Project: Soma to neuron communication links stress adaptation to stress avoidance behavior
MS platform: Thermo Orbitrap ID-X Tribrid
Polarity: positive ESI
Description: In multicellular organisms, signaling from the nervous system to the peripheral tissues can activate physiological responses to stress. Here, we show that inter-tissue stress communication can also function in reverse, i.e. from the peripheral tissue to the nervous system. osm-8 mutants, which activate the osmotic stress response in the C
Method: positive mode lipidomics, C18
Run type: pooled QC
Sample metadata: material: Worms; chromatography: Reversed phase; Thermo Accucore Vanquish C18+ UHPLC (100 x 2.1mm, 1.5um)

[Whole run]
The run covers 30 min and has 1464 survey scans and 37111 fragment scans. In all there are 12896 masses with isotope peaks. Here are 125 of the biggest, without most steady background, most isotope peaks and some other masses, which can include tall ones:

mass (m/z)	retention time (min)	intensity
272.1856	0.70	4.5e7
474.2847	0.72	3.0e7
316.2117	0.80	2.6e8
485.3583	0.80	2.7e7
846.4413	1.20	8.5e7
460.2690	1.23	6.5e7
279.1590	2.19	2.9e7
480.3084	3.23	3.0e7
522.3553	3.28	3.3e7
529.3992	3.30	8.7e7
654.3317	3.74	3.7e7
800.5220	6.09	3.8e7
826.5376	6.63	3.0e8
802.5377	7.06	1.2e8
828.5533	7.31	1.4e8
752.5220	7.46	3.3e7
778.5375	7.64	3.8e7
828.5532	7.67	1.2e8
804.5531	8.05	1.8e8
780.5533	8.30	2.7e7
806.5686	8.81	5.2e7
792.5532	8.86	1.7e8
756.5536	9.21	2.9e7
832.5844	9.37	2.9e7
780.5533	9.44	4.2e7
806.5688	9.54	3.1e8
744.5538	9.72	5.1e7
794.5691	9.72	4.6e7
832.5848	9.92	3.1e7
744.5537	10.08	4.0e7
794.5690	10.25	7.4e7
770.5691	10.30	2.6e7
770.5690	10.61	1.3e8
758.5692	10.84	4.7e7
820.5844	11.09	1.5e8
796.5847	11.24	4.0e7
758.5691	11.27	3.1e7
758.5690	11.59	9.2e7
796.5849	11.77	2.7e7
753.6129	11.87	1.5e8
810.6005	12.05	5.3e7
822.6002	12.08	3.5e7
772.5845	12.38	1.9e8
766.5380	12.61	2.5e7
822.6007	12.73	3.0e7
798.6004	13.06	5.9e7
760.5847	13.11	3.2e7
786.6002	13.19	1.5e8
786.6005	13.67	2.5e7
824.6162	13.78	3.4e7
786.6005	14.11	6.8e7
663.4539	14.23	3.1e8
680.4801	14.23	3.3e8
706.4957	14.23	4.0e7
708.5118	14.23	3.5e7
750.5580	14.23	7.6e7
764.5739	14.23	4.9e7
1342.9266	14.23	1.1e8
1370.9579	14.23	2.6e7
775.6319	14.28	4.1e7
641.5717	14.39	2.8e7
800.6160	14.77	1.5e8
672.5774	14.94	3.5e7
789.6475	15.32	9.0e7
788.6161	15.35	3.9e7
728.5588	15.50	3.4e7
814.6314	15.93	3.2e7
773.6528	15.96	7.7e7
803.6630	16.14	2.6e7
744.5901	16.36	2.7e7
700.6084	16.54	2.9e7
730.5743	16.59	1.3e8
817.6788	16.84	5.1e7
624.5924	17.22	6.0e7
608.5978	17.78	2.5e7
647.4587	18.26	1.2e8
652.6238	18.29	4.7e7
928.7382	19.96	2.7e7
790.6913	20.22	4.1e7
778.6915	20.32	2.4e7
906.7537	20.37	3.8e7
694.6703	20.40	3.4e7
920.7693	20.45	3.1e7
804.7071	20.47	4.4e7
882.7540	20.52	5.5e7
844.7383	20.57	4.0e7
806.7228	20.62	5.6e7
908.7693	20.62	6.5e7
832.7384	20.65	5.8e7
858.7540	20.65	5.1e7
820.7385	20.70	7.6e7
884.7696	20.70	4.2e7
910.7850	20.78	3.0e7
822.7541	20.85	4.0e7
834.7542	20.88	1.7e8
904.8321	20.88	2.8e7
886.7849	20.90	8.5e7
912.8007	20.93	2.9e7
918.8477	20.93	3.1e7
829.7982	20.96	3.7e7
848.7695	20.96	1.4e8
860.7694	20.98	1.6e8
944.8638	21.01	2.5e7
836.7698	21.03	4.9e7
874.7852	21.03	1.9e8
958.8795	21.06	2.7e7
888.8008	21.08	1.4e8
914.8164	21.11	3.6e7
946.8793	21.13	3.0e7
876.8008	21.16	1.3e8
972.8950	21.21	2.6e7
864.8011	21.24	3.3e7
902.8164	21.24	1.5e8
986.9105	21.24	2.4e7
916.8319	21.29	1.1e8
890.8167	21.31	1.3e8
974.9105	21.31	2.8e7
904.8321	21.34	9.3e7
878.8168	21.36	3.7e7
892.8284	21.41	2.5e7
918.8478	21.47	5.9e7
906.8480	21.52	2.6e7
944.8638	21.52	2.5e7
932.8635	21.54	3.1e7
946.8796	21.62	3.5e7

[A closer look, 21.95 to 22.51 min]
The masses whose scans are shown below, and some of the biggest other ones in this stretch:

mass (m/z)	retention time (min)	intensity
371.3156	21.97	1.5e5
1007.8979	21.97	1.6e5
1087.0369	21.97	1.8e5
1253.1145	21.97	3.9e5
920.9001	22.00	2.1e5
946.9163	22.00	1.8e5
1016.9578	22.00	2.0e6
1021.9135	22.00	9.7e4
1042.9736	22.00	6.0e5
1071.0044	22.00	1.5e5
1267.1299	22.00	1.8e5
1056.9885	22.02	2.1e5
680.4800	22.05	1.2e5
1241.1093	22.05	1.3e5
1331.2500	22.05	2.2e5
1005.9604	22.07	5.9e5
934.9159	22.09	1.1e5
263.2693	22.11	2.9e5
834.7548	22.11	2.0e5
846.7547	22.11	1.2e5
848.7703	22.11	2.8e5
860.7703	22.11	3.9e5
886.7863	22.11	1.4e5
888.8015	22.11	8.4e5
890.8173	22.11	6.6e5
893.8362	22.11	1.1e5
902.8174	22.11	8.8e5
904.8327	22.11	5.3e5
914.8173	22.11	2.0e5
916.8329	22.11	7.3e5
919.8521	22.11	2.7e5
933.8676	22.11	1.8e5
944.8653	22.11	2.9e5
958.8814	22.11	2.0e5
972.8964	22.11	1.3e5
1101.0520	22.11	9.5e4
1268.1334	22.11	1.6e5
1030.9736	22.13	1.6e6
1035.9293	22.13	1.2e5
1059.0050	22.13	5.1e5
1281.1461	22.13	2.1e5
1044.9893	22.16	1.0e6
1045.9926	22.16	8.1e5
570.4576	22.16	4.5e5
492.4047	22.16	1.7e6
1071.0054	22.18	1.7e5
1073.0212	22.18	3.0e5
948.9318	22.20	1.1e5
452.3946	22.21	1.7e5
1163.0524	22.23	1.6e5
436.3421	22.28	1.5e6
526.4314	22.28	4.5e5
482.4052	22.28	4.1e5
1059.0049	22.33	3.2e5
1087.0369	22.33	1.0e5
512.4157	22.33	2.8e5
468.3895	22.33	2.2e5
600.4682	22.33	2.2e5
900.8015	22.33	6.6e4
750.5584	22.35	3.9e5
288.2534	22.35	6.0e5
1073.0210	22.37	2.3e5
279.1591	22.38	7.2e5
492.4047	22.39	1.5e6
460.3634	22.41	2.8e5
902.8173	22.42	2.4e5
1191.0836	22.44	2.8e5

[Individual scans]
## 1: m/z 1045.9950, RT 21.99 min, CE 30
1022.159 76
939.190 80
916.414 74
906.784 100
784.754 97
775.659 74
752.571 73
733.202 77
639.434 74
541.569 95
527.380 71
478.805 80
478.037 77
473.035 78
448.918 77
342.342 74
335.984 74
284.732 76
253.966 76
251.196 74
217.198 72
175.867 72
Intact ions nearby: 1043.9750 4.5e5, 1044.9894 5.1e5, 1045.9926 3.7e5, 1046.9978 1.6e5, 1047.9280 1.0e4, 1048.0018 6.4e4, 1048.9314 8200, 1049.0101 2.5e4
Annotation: Best ion formula, uncertain: C67H130NO6+. The selected precursor is its M+1 isotope peak.

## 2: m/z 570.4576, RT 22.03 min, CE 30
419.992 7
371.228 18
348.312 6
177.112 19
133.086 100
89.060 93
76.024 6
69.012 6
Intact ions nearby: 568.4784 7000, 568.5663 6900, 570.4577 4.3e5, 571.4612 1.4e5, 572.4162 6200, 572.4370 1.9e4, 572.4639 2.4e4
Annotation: Ion C29H64NO9+, likely [M+NH4]+ of C29H60O9; structure open. Class: Organooxygen compounds.
Peak formulas, by exact mass:
- 89.060 C4H9O2+
- 133.086 C6H13O3+
- 177.112 C8H17O4+
- 371.228 C16H35O9+
Candidates for C29H60O9 [M+NH4]+, with the chance of each:
- 0.26 CCCCCCCCCCCC(C)OCCOCCOCCOCCOCCOCCOCCOCCO
- 0.14 CCCCCCCCCCCCCOCCOCCOCCOCCOCCOCCOCCOCCO
- 0.04 CCCCCCCCCCC(CC)OCCOCCOCCOCCOCCOCCOCCOCCO (in silico)
- 0.03 CCCCCCC(CCCCCC)OCCOCCOCCOCCOCCOCCOCCOCCO (in silico)
- 0.53 none of these

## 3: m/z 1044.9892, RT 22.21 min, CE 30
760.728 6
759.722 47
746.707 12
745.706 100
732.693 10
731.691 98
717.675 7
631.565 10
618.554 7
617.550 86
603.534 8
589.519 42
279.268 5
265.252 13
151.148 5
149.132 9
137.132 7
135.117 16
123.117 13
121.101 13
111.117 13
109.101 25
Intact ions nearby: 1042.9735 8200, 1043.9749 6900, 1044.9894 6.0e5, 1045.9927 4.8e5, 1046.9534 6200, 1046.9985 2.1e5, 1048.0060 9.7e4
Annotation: Ion C67H130NO6+, likely [M+NH4]+ of C67H126O6; structure open. Class: Glycerolipids.
Peak formulas, by exact mass:
- 109.101 C8H13+
- 111.117 C8H15+
- 121.101 C9H13+
- 123.117 C9H15+
- 135.117 C10H15+
- 137.132 C10H17+
- 149.132 C11H17+
- 151.148 C11H19+
- 265.252 C18H33O+
- 279.268 C19H35O+
- 589.519 C38H69O4+
- 603.534 C39H71O4+
- 617.550 C40H73O4+
- 631.565 C41H75O4+
- 717.675 C47H89O4+
- 731.691 C48H91O4+
- 745.706 C49H93O4+
- 759.722 C50H95O4+

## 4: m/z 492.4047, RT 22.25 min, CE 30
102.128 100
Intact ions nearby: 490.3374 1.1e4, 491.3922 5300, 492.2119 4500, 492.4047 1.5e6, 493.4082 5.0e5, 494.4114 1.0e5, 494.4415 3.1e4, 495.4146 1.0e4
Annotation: Best ion formula, uncertain: C30H54NO4+.
Peak formulas, by exact mass:
- 102.128 C6H16N+

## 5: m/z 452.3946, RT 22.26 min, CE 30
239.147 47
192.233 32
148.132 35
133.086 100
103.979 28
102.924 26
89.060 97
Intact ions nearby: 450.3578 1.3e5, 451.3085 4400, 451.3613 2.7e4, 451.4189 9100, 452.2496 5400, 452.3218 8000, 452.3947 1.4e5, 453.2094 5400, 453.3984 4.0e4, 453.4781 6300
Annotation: Ion formula C24H54NO6+; adduct and structure open. Class: Organooxygen compounds.

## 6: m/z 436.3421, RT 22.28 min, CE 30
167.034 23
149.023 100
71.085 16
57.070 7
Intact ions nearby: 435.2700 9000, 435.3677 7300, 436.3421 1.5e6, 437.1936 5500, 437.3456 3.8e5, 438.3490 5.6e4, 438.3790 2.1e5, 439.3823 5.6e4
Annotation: Ion C26H46NO4+, likely [M+NH4]+ of C26H42O4; structure open. Class: Benzene and substituted derivatives.
Peak formulas, by exact mass:
- 57.070 C4H9+
- 71.085 C5H11+
- 149.023 C8H5O3+
- 167.034 C8H7O4+

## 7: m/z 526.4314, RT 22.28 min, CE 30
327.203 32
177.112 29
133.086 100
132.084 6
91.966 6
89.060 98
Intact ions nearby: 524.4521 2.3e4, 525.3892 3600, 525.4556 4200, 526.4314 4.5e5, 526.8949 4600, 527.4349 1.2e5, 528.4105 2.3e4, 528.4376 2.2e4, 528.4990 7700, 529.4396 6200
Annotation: Ion C27H60NO8+, likely [M+NH4]+ of C27H56O8; structure open. Class: Organooxygen compounds.
Candidates for C27H56O8 [M+NH4]+, with the chance of each:
- 0.19 CCCCCCCCCCCCCOCCOCCOCCOCCOCCOCCOCCO
- 0.10 CCCCCCCCCCCC(C)OCCOCCOCCOCCOCCOCCOCCO (in silico)
- 0.71 none of these

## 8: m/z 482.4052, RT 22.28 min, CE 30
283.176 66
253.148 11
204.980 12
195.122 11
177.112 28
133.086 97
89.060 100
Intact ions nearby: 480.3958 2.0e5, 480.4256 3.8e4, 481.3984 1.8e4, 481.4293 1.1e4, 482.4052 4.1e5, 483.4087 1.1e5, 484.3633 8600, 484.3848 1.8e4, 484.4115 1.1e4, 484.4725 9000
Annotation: Ion C25H56NO7+, likely [M+NH4]+ of C25H52O7; structure open. Class: Organooxygen compounds.
Peak formulas, by exact mass:
- 195.122 C8H19O5+
- 283.176 C12H27O7+
Candidates for C25H52O7 [M+NH4]+, with the chance of each:
- 0.28 CCCCCCCCCCCCCOCCOCCOCCOCCOCCOCCO
- 0.06 CCCCCCCCCCCC(C)OCCOCCOCCOCCOCCOCCO (in silico)
- 0.66 none of these

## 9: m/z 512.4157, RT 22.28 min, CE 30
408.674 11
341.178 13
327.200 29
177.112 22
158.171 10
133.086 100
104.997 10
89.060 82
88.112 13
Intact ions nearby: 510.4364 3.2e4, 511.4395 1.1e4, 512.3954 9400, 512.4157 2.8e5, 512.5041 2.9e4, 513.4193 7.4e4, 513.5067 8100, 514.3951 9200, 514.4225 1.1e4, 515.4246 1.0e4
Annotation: Ion C26H58NO8+, likely [M+NH4]+ of C26H54O8; structure open. Class: Organooxygen compounds.
Peak formulas, by exact mass:
- 89.060 C4H9O2+
- 133.086 C6H13O3+
- 177.112 C8H17O4+

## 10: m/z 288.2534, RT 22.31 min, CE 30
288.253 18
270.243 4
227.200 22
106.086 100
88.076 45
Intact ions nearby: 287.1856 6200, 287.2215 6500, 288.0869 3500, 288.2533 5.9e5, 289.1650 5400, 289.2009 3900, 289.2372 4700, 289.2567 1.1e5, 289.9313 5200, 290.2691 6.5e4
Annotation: Putatively Lauryl diethanolamide (C16H33NO3, [M+H]+): CCCCCCCCCCCC(=O)N(CCO)CCO Chain isomers are possible. Belongs to Fatty Acyls.
Peak formulas, by exact mass:
- 88.076 C4H10NO+
- 106.086 C4H12NO2+
- 227.200 C14H27O2+
- 270.243 C16H32NO2+
- 288.253 C16H34NO3+ (precursor)

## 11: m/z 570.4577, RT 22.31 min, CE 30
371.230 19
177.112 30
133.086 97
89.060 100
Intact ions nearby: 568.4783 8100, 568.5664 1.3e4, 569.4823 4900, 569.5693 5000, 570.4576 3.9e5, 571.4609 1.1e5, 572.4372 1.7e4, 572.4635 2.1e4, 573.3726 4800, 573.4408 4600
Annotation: Ion C29H64NO9+, likely [M+NH4]+ of C29H60O9; structure open. Class: Organooxygen compounds.
Peak formulas, by exact mass:
- 89.060 C4H9O2+
- 133.086 C6H13O3+
- 177.112 C8H17O4+
Candidates for C29H60O9 [M+NH4]+, with the chance of each:
- 0.26 CCCCCCCCCCCC(C)OCCOCCOCCOCCOCCOCCOCCOCCO
- 0.14 CCCCCCCCCCCCCOCCOCCOCCOCCOCCOCCOCCOCCO
- 0.04 CCCCCCCCCCC(CC)OCCOCCOCCOCCOCCOCCOCCOCCO (in silico)
- 0.03 CCCCCCC(CCCCCC)OCCOCCOCCOCCOCCOCCOCCOCCO (in silico)
- 0.53 none of these

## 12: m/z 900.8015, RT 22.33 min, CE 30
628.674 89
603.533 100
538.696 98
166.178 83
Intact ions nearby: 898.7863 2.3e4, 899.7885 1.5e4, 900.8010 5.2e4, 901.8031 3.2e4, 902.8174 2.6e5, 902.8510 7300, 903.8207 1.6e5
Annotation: Ion formula C57H106NO6+; adduct and structure open.
Peak formulas, by exact mass:
- 603.533 C39H71O4+
- 628.674 C44H86N+

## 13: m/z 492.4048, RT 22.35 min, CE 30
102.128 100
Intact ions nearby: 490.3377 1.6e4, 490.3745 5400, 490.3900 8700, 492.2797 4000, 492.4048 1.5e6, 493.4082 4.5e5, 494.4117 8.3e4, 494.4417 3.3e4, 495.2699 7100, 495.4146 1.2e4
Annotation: Best ion formula, uncertain: C30H54NO4+.
Peak formulas, by exact mass:
- 102.128 C6H16N+

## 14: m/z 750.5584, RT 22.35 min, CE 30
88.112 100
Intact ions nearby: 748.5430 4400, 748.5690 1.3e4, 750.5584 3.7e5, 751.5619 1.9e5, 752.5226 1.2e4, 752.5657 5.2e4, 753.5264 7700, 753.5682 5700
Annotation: Best ion formula, uncertain: C36H80NO14+. This ion alone may not settle the call.
Peak formulas, by exact mass:
- 88.112 C5H14N+

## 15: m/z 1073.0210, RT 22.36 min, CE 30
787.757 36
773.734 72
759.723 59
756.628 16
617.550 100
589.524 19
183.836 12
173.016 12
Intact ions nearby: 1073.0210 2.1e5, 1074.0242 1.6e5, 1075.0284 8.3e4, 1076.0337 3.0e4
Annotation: Best ion formula, uncertain: C69H134NO6+.

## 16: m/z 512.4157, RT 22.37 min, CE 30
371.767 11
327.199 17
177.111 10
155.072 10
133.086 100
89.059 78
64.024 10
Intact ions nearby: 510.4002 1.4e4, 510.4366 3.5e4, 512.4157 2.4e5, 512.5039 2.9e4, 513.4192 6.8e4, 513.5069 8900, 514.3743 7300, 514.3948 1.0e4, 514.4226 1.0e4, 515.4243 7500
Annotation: Ion C26H58NO8+, likely [M+NH4]+ of C26H54O8; structure open. Class: Organooxygen compounds.
Peak formulas, by exact mass:
- 89.059 C4H9O2+
- 133.086 C6H13O3+
- 177.111 C8H17O4+

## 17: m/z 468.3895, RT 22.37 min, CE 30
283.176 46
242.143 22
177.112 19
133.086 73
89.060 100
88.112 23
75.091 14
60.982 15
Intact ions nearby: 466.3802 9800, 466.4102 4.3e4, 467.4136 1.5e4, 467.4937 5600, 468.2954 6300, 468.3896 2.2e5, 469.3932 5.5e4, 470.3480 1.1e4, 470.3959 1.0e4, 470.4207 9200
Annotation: Ion formula C24H54NO7+; adduct and structure open. Class: Organooxygen compounds.

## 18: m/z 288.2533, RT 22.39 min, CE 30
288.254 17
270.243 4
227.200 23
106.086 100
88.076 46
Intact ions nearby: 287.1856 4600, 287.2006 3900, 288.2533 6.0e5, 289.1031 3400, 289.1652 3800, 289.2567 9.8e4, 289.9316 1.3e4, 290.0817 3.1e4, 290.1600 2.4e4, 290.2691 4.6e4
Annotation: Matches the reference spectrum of Lauryl diethanolamide. Formula C16H33NO3, ion [M+H]+, structure C(O)CN(CCO)C(=O)CCCCCCCCCCC. The spectrum does not place double bonds or branches.
Peak formulas, by exact mass:
- 88.076 C4H10NO+
- 106.086 C4H12NO2+
- 227.200 C14H27O2+
- 270.243 C16H32NO2+
- 288.254 C16H34NO3+ (precursor)

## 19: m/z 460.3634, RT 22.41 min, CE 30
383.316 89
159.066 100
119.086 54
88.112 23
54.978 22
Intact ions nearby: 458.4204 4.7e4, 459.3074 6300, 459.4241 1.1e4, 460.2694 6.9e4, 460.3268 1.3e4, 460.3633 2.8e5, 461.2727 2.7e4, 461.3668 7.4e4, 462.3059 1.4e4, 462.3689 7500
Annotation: Ion formula C25H50NO6+; adduct and structure open.
Peak formulas, by exact mass:
- 119.086 C9H11+
- 159.066 C7H11O4+

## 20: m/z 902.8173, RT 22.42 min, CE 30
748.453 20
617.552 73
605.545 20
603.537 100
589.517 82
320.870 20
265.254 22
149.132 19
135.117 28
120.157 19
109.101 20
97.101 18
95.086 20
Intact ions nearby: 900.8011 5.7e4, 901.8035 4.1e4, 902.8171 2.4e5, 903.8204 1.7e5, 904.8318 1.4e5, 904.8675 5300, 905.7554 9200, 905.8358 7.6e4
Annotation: [M+NH4]+ of TG 54:3, C57H104O6 (rule-based lipid annotation).
Peak formulas, by exact mass:
- 95.086 C7H11+
- 97.101 C7H13+
- 109.101 C8H13+
- 135.117 C10H15+
- 149.132 C11H17+
- 589.517 C38H69O4+

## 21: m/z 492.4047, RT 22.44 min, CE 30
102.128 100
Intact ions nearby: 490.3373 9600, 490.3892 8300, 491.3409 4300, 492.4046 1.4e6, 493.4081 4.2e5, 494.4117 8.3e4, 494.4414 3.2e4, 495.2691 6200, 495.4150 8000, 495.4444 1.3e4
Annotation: Best ion formula, uncertain: C30H54NO4+.
Peak formulas, by exact mass:
- 102.128 C6H16N+

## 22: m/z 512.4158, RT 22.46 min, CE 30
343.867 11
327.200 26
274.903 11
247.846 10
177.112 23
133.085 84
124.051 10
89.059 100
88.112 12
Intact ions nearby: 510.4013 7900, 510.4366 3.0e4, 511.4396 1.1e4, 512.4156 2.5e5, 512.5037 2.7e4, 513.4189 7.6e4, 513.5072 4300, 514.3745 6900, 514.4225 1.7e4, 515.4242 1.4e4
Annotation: Ion C26H58NO8+, likely [M+NH4]+ of C26H54O8; structure open.
Peak formulas, by exact mass:
- 89.059 C4H9O2+
- 124.051 C7H8O2+•
- 133.085 C6H13O3+
- 177.112 C8H17O4+
- 327.200 C14H31O8+

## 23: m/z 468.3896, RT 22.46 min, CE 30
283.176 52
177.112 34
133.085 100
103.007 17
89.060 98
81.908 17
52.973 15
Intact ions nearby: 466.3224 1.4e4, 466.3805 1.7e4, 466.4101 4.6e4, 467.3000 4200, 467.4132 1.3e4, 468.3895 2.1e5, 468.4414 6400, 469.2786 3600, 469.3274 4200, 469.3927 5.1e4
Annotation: Ion C24H54NO7+, likely [M+NH4]+ of C24H50O7; structure open. Class: Organooxygen compounds.
Candidates for C24H50O7 [M+NH4]+, with the chance of each:
- 0.15 Hexaethylene glycol monododecyl ether, CCCCCCCCCCCCOCCOCCOCCOCCOCCOCCO
- 0.05 CCCCCCCCCCC(C)OCCOCCOCCOCCOCCOCCO (in silico)
- 0.04 CCCCCCCC(CCCC)OCCOCCOCCOCCOCCOCCO
- 0.76 none of these

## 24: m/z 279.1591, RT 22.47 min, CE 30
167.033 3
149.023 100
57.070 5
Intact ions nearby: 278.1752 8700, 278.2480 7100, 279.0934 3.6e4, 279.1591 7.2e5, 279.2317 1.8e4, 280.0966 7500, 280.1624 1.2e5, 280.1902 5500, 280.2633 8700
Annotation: Tentatively MEHP, CCCCC(CC)COC(=O)c1ccccc1C(=O)O (C16H22O4, [M+H]+). Class: Benzene and substituted derivatives.
Peak formulas, by exact mass:
- 57.070 C4H9+
- 149.023 C8H5O3+
Candidates for C16H22O4 [M+H]+, with the chance of each:
- 0.66 MEHP, CCCCC(CC)COC(=O)c1ccccc1C(=O)O
- 0.04 Octyl hydrogen phthalate, CCCCCCCCOC(=O)c1ccccc1C(=O)O
- 0.30 none of these

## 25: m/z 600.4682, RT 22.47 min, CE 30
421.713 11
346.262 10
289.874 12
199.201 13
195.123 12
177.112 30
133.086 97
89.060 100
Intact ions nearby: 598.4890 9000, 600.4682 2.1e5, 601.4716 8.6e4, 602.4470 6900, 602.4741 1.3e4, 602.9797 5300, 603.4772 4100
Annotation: [M+NH4]+ of C30H62O10; probably Polidocanol, CCCCCCCCCCCCOCCOCCOCCOCCOCCOCCOCCOCCOCCO or a near isomer. Class: Organooxygen compounds.
Peak formulas, by exact mass:
- 89.060 C4H9O2+
- 133.086 C6H13O3+
- 177.112 C8H17O4+
- 195.123 C8H19O5+

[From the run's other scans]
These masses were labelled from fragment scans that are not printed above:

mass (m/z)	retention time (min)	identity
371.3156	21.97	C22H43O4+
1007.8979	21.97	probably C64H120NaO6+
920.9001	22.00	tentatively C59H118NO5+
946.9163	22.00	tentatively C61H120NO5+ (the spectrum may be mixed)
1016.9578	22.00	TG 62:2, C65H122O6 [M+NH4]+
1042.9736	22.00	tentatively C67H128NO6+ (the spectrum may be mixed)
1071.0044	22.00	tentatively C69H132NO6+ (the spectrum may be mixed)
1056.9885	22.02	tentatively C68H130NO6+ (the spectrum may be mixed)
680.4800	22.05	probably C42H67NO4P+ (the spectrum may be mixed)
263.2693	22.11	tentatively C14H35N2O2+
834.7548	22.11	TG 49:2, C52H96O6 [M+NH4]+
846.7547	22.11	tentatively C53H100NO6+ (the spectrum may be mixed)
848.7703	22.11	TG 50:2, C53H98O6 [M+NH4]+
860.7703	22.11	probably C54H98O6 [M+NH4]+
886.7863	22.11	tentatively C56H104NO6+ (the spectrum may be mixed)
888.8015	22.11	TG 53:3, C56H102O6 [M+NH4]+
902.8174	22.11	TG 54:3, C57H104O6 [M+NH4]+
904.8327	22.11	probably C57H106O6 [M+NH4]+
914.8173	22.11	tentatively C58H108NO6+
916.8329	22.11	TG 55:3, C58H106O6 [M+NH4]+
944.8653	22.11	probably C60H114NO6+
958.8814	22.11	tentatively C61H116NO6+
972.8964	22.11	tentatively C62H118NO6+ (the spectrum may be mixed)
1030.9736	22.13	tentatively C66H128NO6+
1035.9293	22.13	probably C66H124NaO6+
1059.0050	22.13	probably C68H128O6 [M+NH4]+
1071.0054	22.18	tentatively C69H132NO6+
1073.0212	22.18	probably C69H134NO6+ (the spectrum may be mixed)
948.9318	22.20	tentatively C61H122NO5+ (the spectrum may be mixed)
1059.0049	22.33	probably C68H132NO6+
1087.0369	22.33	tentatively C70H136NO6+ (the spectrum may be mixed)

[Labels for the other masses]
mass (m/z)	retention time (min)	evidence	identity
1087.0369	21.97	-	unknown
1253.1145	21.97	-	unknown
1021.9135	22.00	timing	probably [M+Na]+ of the molecule that gives 1016.9578 (TG 62:2)
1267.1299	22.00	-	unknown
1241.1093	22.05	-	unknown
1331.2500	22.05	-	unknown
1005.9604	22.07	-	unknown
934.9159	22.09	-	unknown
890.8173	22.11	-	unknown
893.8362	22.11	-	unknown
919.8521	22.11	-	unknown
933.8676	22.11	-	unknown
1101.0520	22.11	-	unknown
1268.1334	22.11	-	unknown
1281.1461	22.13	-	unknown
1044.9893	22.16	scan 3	probably C67H126O6 [M+NH4]+
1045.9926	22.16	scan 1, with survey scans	probably an isotope peak of 1044.9893
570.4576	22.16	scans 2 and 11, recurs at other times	probably C29H60O9 [M+NH4]+ (perhaps background, or a peak's tail)
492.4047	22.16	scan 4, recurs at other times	tentatively C30H54NO4+ (perhaps background, or a peak's tail)
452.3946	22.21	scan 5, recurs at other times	C24H54NO6+ (perhaps background, or a peak's tail)
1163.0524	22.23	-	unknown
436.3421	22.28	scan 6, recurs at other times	probably C26H42O4 [M+NH4]+ (perhaps background, or a peak's tail)
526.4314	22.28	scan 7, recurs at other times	probably C27H56O8 [M+NH4]+ (perhaps background, or a peak's tail)
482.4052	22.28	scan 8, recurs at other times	probably C25H52O7 [M+NH4]+ (perhaps background, or a peak's tail)
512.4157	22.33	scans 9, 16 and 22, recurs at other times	probably C26H54O8 [M+NH4]+ (perhaps background, or a peak's tail)
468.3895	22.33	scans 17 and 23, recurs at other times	probably C24H50O7 [M+NH4]+ (perhaps background, or a peak's tail)
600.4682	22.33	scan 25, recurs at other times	likely Polidocanol or an isomer, C30H62O10 [M+NH4]+, usually a lab contaminant (perhaps background, or a peak's tail)
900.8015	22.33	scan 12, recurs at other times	C57H106NO6+ (perhaps background, or a peak's tail)
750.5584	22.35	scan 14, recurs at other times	tentatively C36H80NO14+ (perhaps background, or a peak's tail)
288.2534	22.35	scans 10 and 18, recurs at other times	putatively Lauryl diethanolamide or an isomer, C16H33NO3 [M+H]+, usually a lab contaminant (perhaps background, or a peak's tail)
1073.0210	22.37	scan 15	tentatively C69H134NO6+
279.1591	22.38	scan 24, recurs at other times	tentatively MEHP, C16H22O4 [M+H]+, usually a lab contaminant (perhaps background, or a peak's tail)
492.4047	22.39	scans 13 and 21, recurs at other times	tentatively C30H54NO4+ (perhaps background, or a peak's tail)
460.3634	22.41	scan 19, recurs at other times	C25H50NO6+ (perhaps background, or a peak's tail)
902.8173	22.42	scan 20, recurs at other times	TG 54:3, C57H104O6 [M+NH4]+ (perhaps background, or a peak's tail)
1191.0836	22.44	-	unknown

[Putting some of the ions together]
- At 22.00 min, 2 masses probably come from one molecule, TG 62:2 (C65H122O6): 1016.9578 [M+NH4]+ and 1021.9135 [M+Na]+.